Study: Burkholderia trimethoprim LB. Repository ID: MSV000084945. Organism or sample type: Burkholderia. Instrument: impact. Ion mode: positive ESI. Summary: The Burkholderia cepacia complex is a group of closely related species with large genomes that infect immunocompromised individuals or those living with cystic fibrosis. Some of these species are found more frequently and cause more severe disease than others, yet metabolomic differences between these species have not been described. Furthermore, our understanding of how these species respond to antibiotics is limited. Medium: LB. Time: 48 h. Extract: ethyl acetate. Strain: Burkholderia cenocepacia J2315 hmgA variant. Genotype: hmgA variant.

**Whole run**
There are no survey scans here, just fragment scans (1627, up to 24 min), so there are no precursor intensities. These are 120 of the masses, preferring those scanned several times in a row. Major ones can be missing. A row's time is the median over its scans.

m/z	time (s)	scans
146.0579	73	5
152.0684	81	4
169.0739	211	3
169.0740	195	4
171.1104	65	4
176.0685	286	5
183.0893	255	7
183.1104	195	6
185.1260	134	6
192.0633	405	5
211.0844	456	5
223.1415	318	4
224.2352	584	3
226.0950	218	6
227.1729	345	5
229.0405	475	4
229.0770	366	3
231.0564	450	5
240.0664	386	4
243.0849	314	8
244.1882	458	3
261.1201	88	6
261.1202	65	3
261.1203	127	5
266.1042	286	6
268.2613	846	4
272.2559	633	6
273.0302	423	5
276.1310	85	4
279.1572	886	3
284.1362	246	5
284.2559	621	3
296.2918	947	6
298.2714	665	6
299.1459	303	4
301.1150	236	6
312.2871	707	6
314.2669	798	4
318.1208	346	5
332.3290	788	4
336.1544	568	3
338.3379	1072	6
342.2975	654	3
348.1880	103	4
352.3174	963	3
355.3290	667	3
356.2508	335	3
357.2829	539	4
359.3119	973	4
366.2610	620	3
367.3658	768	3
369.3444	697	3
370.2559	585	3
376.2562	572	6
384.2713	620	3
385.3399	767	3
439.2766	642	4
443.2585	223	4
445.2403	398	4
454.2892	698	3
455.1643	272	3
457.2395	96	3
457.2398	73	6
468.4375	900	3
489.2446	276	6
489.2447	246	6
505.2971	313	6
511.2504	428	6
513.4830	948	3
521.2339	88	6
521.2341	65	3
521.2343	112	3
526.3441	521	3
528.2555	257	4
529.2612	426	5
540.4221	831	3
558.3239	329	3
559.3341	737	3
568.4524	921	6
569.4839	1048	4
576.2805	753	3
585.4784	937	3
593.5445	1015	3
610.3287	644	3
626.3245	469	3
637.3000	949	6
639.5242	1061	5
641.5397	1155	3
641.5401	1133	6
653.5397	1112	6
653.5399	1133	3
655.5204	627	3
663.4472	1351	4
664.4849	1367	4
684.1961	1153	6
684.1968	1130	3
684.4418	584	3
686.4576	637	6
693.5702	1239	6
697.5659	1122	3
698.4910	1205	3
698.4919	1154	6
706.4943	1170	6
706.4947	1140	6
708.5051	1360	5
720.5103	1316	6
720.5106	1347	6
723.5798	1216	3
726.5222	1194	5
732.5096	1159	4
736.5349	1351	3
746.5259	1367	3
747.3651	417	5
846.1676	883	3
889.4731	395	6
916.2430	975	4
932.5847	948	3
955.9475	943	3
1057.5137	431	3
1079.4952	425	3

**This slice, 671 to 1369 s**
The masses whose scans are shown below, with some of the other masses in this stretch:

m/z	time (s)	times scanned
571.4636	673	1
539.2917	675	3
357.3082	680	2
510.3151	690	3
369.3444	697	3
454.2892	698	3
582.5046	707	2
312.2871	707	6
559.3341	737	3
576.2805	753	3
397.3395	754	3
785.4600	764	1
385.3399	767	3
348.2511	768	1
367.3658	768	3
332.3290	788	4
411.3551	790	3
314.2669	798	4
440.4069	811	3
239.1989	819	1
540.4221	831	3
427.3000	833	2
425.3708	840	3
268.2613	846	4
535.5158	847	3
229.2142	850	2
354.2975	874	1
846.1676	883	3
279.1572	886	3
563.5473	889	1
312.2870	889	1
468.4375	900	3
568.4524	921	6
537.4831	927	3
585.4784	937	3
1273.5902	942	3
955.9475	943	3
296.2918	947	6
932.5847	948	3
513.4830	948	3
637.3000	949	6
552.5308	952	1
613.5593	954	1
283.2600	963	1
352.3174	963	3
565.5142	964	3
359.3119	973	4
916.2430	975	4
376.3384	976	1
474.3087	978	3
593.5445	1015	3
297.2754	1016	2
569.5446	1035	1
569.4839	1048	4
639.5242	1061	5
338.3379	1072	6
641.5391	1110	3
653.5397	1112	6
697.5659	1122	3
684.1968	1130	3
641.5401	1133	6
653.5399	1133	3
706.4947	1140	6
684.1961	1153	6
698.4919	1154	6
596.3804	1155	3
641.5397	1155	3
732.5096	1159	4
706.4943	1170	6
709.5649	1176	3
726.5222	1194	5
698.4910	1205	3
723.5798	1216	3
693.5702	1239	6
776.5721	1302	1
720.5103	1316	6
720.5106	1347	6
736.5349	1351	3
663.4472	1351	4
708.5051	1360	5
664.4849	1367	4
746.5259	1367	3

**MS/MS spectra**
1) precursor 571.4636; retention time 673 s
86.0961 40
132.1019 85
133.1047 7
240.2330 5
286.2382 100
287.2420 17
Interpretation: Ion formula C32H63N2O6+; adduct and structure open.
Peak assignments:
  86.0961 = C5H12N+
  132.1019 = C6H14NO2+

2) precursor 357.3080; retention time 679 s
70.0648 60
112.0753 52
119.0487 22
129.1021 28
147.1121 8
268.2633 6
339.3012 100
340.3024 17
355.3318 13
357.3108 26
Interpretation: Likely formula C20H40N2O3 ([M+H]+, ion C20H41N2O3+).
Peak assignments:
  70.0648 = C4H8N+
  112.0753 = C6H10NO+
  119.0487 = C8H7O+
  129.1021 = C6H13N2O+
  147.1121 = C6H15N2O2+
  268.2633 = C17H34NO+
  357.3108 = C20H41N2O3+ (precursor)

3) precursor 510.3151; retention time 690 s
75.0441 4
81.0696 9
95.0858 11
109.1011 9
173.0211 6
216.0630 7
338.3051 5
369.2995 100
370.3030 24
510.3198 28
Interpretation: Ion formula C24H49NO8P+; adduct and structure open.
Peak assignments:
  75.0441 = C3H7O2+
  81.0696 = C6H9+
  95.0858 = C7H11+
  109.1011 = C8H13+
  173.0211 = C3H10O6P+
  216.0630 = C5H15NO6P+
  338.3051 = C21H40NO2+
  369.2995 = C22H41O4+
  510.3198 = C24H49NO8P+ (precursor)

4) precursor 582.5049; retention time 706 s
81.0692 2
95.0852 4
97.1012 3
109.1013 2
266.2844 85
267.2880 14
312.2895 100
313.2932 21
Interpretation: Ion formula C35H68NO5+; adduct and structure open.
Peak assignments:
  95.0852 = C7H11+
  266.2844 = C18H36N+
  312.2895 = C19H38NO2+

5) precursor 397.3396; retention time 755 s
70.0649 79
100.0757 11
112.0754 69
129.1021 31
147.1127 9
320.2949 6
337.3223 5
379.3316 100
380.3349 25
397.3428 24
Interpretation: Likely formula C23H44N2O3 ([M+H]+, ion C23H45N2O3+).
Peak assignments:
  70.0649 = C4H8N+
  100.0757 = C5H10NO+
  112.0754 = C6H10NO+
  129.1021 = C6H13N2O+
  147.1127 = C6H15N2O2+
  320.2949 = C21H38NO+
  379.3316 = C23H43N2O2+
  397.3428 = C23H45N2O3+ (precursor)

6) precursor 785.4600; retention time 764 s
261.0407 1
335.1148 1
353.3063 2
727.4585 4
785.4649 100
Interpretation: Ion formula probably C40H66N4NaO10+.
Peak assignments:
  353.3063 = C25H39N+•
  727.4585 = C38H64N4NaO8+
  785.4649 = C40H66N4NaO10+ (precursor)

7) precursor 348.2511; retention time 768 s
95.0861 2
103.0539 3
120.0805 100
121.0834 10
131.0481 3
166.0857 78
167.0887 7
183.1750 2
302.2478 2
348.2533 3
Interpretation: [M+H]+, C21H33NO3, c1cccc(CC(NC(=O)CCCCCCCCCCC)C(=O)O)c1, N-Dodecanoylphenylalanine [level 2] Chain isomers are possible.
Peak assignments:
  95.0861 = C7H11+
  103.0539 = C8H7+
  120.0805 = C8H10N+
  131.0481 = C9H7O+
  166.0857 = C9H12NO2+
  302.2478 = C20H32NO+
  348.2533 = C21H34NO3+ (precursor)

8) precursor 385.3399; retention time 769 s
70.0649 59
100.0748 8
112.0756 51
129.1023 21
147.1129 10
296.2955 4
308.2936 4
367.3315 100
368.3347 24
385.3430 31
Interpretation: Likely formula C22H44N2O3 ([M+H]+, ion C22H45N2O3+). Class: Carboxylic acids and derivatives.
Peak assignments:
  70.0649 = C4H8N+
  100.0748 = C5H10NO+
  112.0756 = C6H10NO+
  129.1023 = C6H13N2O+
  147.1129 = C6H15N2O2+
  308.2936 = C20H38NO+
  367.3315 = C22H43N2O2+
  385.3430 = C22H45N2O3+ (precursor)

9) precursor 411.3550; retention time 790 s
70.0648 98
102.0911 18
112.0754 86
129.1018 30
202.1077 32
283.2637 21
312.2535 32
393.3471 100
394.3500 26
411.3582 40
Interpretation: Ion formula probably C24H47N2O3+.
Peak assignments:
  70.0648 = C4H8N+
  102.0911 = C5H12NO+
  112.0754 = C6H10NO+
  129.1018 = C6H13N2O+
  312.2535 = C18H34NO3+
  393.3471 = C24H45N2O2+
  411.3582 = C24H47N2O3+ (precursor)

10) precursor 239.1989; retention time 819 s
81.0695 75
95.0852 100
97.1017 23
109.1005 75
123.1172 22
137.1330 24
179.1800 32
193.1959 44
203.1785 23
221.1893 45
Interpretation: Ion formula C15H27O2+; adduct and structure open.
Peak assignments:
  81.0695 = C6H9+
  95.0852 = C7H11+
  97.1017 = C7H13+
  109.1005 = C8H13+
  123.1172 = C9H15+
  137.1330 = C10H17+
  203.1785 = C15H23+
  221.1893 = C15H25O+

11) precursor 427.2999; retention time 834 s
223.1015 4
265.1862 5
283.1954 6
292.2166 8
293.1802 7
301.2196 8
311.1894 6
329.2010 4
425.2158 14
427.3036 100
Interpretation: Not annotated.

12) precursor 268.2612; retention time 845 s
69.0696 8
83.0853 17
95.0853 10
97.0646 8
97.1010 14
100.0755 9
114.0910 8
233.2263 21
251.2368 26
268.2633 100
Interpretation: Ion formula C17H34NO+; adduct and structure open.
Peak assignments:
  69.0696 = C5H9+
  83.0853 = C6H11+
  95.0853 = C7H11+
  97.0646 = C6H9O+
  97.1010 = C7H13+
  100.0755 = C5H10NO+
  114.0910 = C6H12NO+
  233.2263 = C17H29+
  251.2368 = C17H31O+
  268.2633 = C17H34NO+ (precursor)

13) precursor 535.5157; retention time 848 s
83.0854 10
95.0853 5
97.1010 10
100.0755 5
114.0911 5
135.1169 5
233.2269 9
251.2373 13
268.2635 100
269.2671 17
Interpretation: Ion formula C34H67N2O2+; adduct and structure open.
Peak assignments:
  83.0854 = C6H11+
  95.0853 = C7H11+
  97.1010 = C7H13+
  100.0755 = C5H10NO+
  114.0911 = C6H12NO+
  135.1169 = C10H15+
  251.2373 = C17H31O+
  268.2635 = C17H34NO+

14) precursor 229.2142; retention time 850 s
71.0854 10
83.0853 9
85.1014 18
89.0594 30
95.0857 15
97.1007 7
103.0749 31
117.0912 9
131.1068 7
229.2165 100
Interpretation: Likely formula C14H28O2 ([M+H]+, ion C14H29O2+). Class: Fatty Acyls.
Structure candidates for C14H28O2 [M+H]+, most likely first:
  Ethyl dodecanoate, CCCCCCCCCCCC(=O)OCC (8%)
  Myristic acid, CCCCCCCCCCCCCC(=O)O (7%)
  none of these (85%)
Peak assignments:
  71.0854 = C5H11+
  83.0853 = C6H11+
  85.1014 = C6H13+
  95.0857 = C7H11+
  97.1007 = C7H13+
  103.0749 = C5H11O2+
  117.0912 = C6H13O2+
  131.1068 = C7H15O2+
  229.2165 = C14H29O2+ (precursor)

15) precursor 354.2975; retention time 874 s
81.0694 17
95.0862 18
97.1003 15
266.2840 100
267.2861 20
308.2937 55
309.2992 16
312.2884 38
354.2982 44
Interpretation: Likely formula C21H39NO3 ([M+H]+, ion C21H40NO3+). Class: Carboxylic acids and derivatives.
Structure candidates for C21H39NO3 [M+H]+, most likely first:
  CCCCCCCCC=CCCCCCCCC(NC(C)=O)C(=O)O (in silico) (16%)
  none of these (84%)
Peak assignments:
  81.0694 = C6H9+
  95.0862 = C7H11+
  97.1003 = C7H13+
  266.2840 = C18H36N+
  308.2937 = C20H38NO+
  312.2884 = C19H38NO2+
  354.2982 = C21H40NO3+ (precursor)

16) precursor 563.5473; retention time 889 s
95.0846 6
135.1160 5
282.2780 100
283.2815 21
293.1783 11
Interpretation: Possibly a dimer of the ion at 282.2780. Formula candidates: C36H71N2O2+, score 0.30.

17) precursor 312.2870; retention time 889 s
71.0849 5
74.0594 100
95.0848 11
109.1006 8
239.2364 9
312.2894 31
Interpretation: [M+H]+ of C19H37NO2; a weak lead is N-(2-oxopropyl)hexadecanamide, CCCCCCCCCCCCCCCC(=O)NCC(C)=O or something close to it.
Structure candidates for C19H37NO2 [M+H]+, most likely first:
  N-(2-oxopropyl)hexadecanamide, CCCCCCCCCCCCCCCC(=O)NCC(C)=O (42%)
  N-(3-oxopropyl)hexadecanamide, CCCCCCCCCCCCCCCC(=O)NCCC=O (4%)
  none of these (54%)
Peak assignments:
  71.0849 = C5H11+
  74.0594 = C3H8NO+
  95.0848 = C7H11+
  109.1006 = C8H13+
  239.2364 = C16H31O+
  312.2894 = C19H38NO2+ (precursor)

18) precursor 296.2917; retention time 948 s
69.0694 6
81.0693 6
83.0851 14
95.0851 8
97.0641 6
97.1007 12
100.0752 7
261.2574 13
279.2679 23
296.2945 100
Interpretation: Ion formula C19H38NO+; adduct and structure open. Class: Fatty Acyls.
Peak assignments:
  69.0694 = C5H9+
  81.0693 = C6H9+
  83.0851 = C6H11+
  95.0851 = C7H11+
  97.0641 = C6H9O+
  97.1007 = C7H13+
  100.0752 = C5H10NO+
  261.2574 = C19H33+
  279.2679 = C19H35O+
  296.2945 = C19H38NO+ (precursor)

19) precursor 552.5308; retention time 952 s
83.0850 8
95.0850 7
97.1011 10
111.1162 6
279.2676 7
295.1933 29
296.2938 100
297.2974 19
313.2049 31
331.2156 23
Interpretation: Ion formula probably C35H70NO3+.

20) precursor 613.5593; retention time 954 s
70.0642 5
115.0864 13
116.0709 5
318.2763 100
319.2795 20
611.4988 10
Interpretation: Likely the lipid FA 19:1 amide (C19H37NO, [2M+Na]+). Another ion of the same compound would help confirm this.
Peak assignments:
  70.0642 = C4H8N+
  115.0864 = C5H11N2O+
  116.0709 = C5H10NO2+
  318.2763 = C19H37NNaO+

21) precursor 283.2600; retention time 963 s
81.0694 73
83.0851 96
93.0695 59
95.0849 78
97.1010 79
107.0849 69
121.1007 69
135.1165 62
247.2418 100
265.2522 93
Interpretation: Ion formula C18H35O2+; adduct and structure open.
Peak assignments:
  81.0694 = C6H9+
  83.0851 = C6H11+
  93.0695 = C7H9+
  95.0849 = C7H11+
  97.1010 = C7H13+
  107.0849 = C8H11+
  121.1007 = C9H13+
  135.1165 = C10H15+
  247.2418 = C18H31+
  265.2522 = C18H33O+

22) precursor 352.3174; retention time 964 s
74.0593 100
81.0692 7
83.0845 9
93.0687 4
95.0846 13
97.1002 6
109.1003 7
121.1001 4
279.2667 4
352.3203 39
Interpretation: Ion formula C22H42NO2+; adduct and structure open.
Peak assignments:
  74.0593 = C3H8NO+
  81.0692 = C6H9+
  83.0845 = C6H11+
  95.0846 = C7H11+
  97.1002 = C7H13+
  109.1003 = C8H13+
  121.1001 = C9H13+
  279.2667 = C19H35O+
  352.3203 = C22H42NO2+ (precursor)

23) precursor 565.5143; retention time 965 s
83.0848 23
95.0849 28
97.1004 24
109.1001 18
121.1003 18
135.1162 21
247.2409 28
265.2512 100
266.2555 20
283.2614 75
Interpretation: Ion formula C36H69O4+; adduct and structure open.
Peak assignments:
  83.0848 = C6H11+
  95.0849 = C7H11+
  97.1004 = C7H13+
  109.1001 = C8H13+
  121.1003 = C9H13+
  135.1162 = C10H15+
  247.2409 = C18H31+
  265.2512 = C18H33O+

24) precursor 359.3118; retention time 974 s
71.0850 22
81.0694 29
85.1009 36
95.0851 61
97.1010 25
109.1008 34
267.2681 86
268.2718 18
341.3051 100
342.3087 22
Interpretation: Ion formula C21H43O4+; adduct and structure open. Class: Glycerolipids.
Peak assignments:
  71.0850 = C5H11+
  81.0694 = C6H9+
  85.1009 = C6H13+
  95.0851 = C7H11+
  97.1010 = C7H13+
  109.1008 = C8H13+
  267.2681 = C18H35O+
  341.3051 = C21H41O3+

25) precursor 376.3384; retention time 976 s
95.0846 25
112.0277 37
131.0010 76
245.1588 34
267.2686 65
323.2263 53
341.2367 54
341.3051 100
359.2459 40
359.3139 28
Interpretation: Tentatively the lipid MG 18:0 (C21H42O4, [M+NH4]+). Some main peaks are unassigned, so the spectrum may be mixed.

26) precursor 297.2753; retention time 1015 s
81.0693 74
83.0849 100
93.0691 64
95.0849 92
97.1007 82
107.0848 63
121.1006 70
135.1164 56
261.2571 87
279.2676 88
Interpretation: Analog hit: 16-hydroxypalmitic acid | O=C(O)CCCCCCCCCCCCCCCO | [M+H-H2O]+ | delta +42.0470 | +C3H6. Ion formula C19H37O2+. Probably C3H6 more (longer chain); the site is not known. The scaffold is a hypothesis.
Peak assignments:
  81.0693 = C6H9+
  83.0849 = C6H11+
  93.0691 = C7H9+
  95.0849 = C7H11+
  97.1007 = C7H13+
  107.0848 = C8H11+
  121.1006 = C9H13+
  135.1164 = C10H15+
  261.2571 = C19H33+
  279.2676 = C19H35O+

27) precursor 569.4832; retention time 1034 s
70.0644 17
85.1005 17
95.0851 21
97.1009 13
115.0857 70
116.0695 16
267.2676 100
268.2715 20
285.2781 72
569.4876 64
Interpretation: Likely formula C33H64N2O5 ([M+H]+, ion C33H65N2O5+). Class: Carboxylic acids and derivatives.
Structure candidates for C33H64N2O5 [M+H]+, most likely first:
  5-amino-2-(8-dodecanoyloxyhexadecanoylamino)pentanoic acid, CCCCCCCCCCCC(=O)OC(CCCCCCCC)CCCCCCC(=O)NC(CCCN)C(=O)O (20%)
  CCCCCCCCCCCCCC(CC(=O)NC(CCCN)C(=O)O)OC(=O)CCCCCCCCCCC (in silico) (6%)
  CCCCCCCCCCCC(=O)OC(CCCCCCC)CCCCCCCC(=O)NC(CCCN)C(=O)O (in silico) (3%)
  none of these (71%)
Peak assignments:
  70.0644 = C4H8N+
  85.1005 = C6H13+
  95.0851 = C7H11+
  97.1009 = C7H13+
  115.0857 = C5H11N2O+
  116.0695 = C5H10NO2+
  267.2676 = C18H35O+
  285.2781 = C18H37O2+
  569.4876 = C33H65N2O5+ (precursor)

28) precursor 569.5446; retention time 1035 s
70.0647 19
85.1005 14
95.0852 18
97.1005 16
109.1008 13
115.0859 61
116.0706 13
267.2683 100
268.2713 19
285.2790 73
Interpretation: By mass alone: 116.0706 C5H10NO2+, 115.0859 C5H11N2O+, 109.1008 C8H13+, 97.1005 C7H13+, 95.0852 C7H11+, 85.1005 C6H13+, 70.0647 C4H8N+.

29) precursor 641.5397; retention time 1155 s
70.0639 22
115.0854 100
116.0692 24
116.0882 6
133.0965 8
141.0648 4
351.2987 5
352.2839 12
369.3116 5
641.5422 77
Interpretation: Ion formula C37H73N2O6+; adduct and structure open. Another ion of the same compound would help confirm this.
Peak assignments:
  115.0854 = C5H11N2O+
  133.0965 = C5H13N2O2+
  141.0648 = C6H9N2O2+
  351.2987 = C21H39N2O2+
  352.2839 = C21H38NO3+
  641.5422 = C37H73N2O6+ (precursor)

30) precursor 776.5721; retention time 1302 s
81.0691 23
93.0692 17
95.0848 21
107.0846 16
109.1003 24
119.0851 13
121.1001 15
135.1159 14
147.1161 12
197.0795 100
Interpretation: By mass alone: 147.1161 C11H15+, 119.0851 C9H11+, 93.0692 C7H9+.

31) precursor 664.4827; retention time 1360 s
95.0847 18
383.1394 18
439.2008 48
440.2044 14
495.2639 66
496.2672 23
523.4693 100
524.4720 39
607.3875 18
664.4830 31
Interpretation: Ion formula C35H71NO8P+; adduct and structure open.

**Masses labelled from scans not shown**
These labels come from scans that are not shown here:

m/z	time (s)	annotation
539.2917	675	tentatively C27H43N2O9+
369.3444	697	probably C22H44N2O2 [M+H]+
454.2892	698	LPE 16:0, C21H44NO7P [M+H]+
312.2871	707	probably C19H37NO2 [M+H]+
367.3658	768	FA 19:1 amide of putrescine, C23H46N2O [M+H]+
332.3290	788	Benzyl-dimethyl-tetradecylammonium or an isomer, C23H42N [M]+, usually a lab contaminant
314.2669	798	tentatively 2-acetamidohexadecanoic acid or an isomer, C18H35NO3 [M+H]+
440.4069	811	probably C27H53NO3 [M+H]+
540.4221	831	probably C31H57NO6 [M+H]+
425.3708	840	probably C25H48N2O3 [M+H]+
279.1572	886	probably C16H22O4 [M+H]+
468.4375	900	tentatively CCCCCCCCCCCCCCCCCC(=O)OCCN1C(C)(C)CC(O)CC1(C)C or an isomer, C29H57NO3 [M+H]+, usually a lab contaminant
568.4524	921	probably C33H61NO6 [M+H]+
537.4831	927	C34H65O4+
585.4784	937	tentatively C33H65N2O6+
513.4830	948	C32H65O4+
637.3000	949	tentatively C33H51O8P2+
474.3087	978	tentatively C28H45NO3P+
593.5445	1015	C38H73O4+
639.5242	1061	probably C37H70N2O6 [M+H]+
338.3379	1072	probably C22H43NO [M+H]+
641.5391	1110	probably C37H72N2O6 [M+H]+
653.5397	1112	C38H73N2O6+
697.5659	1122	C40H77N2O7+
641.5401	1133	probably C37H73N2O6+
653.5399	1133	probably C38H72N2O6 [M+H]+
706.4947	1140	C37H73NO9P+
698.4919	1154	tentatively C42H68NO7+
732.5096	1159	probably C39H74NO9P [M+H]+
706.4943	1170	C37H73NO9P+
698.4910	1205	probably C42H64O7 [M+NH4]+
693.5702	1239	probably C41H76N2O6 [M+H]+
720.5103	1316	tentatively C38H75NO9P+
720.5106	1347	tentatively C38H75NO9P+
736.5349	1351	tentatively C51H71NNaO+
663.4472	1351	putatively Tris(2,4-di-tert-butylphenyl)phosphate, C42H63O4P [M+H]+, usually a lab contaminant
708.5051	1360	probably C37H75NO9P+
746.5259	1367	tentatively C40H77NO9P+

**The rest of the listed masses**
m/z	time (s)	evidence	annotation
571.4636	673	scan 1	C32H63N2O6+
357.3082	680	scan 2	probably C20H40N2O3 [M+H]+
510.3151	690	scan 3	C24H49NO8P+
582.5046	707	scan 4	C35H68NO5+
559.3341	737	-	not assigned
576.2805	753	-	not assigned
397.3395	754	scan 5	probably C23H44N2O3 [M+H]+
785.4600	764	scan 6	tentatively C40H66N4NaO10+
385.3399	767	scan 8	probably C22H44N2O3 [M+H]+
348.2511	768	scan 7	putatively N-Dodecanoylphenylalanine or an isomer, C21H33NO3 [M+H]+
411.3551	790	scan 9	tentatively C24H47N2O3+
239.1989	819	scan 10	C15H27O2+
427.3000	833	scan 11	not assigned
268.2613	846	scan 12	C17H34NO+
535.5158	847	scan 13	C34H67N2O2+
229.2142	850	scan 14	probably C14H28O2 [M+H]+
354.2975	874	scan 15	probably C21H39NO3 [M+H]+
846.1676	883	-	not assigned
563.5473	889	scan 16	not assigned
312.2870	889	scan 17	tentatively N-(2-oxopropyl)hexadecanamide or an isomer, C19H37NO2 [M+H]+
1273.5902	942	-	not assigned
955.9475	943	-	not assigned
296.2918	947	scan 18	C19H38NO+
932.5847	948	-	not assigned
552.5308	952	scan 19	tentatively C35H70NO3+
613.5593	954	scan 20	likely FA 19:1 amide, C19H37NO [2M+Na]+, usually a lab contaminant
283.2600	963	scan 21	C18H35O2+
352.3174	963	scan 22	C22H42NO2+
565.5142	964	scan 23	C36H69O4+
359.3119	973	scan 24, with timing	probably [M+H]+ of the molecule that gives 376.3384 (tentatively MG 18:0)
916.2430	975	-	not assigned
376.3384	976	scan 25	tentatively MG 18:0, C21H42O4 [M+NH4]+ (the spectrum may be mixed)
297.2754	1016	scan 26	C19H37O2+
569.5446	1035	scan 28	not assigned
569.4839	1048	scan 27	probably C33H64N2O5 [M+H]+
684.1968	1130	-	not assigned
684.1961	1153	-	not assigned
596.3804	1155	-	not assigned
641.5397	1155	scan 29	probably C37H73N2O6+
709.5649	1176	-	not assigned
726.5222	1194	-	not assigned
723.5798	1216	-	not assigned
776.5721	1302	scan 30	not assigned
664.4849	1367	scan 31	probably C35H71NO8P+

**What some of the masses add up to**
- At 976 s, 2 masses probably come from one molecule, tentatively MG 18:0 (C21H42O4): 376.3384 [M+NH4]+ and 359.3119 [M+H]+.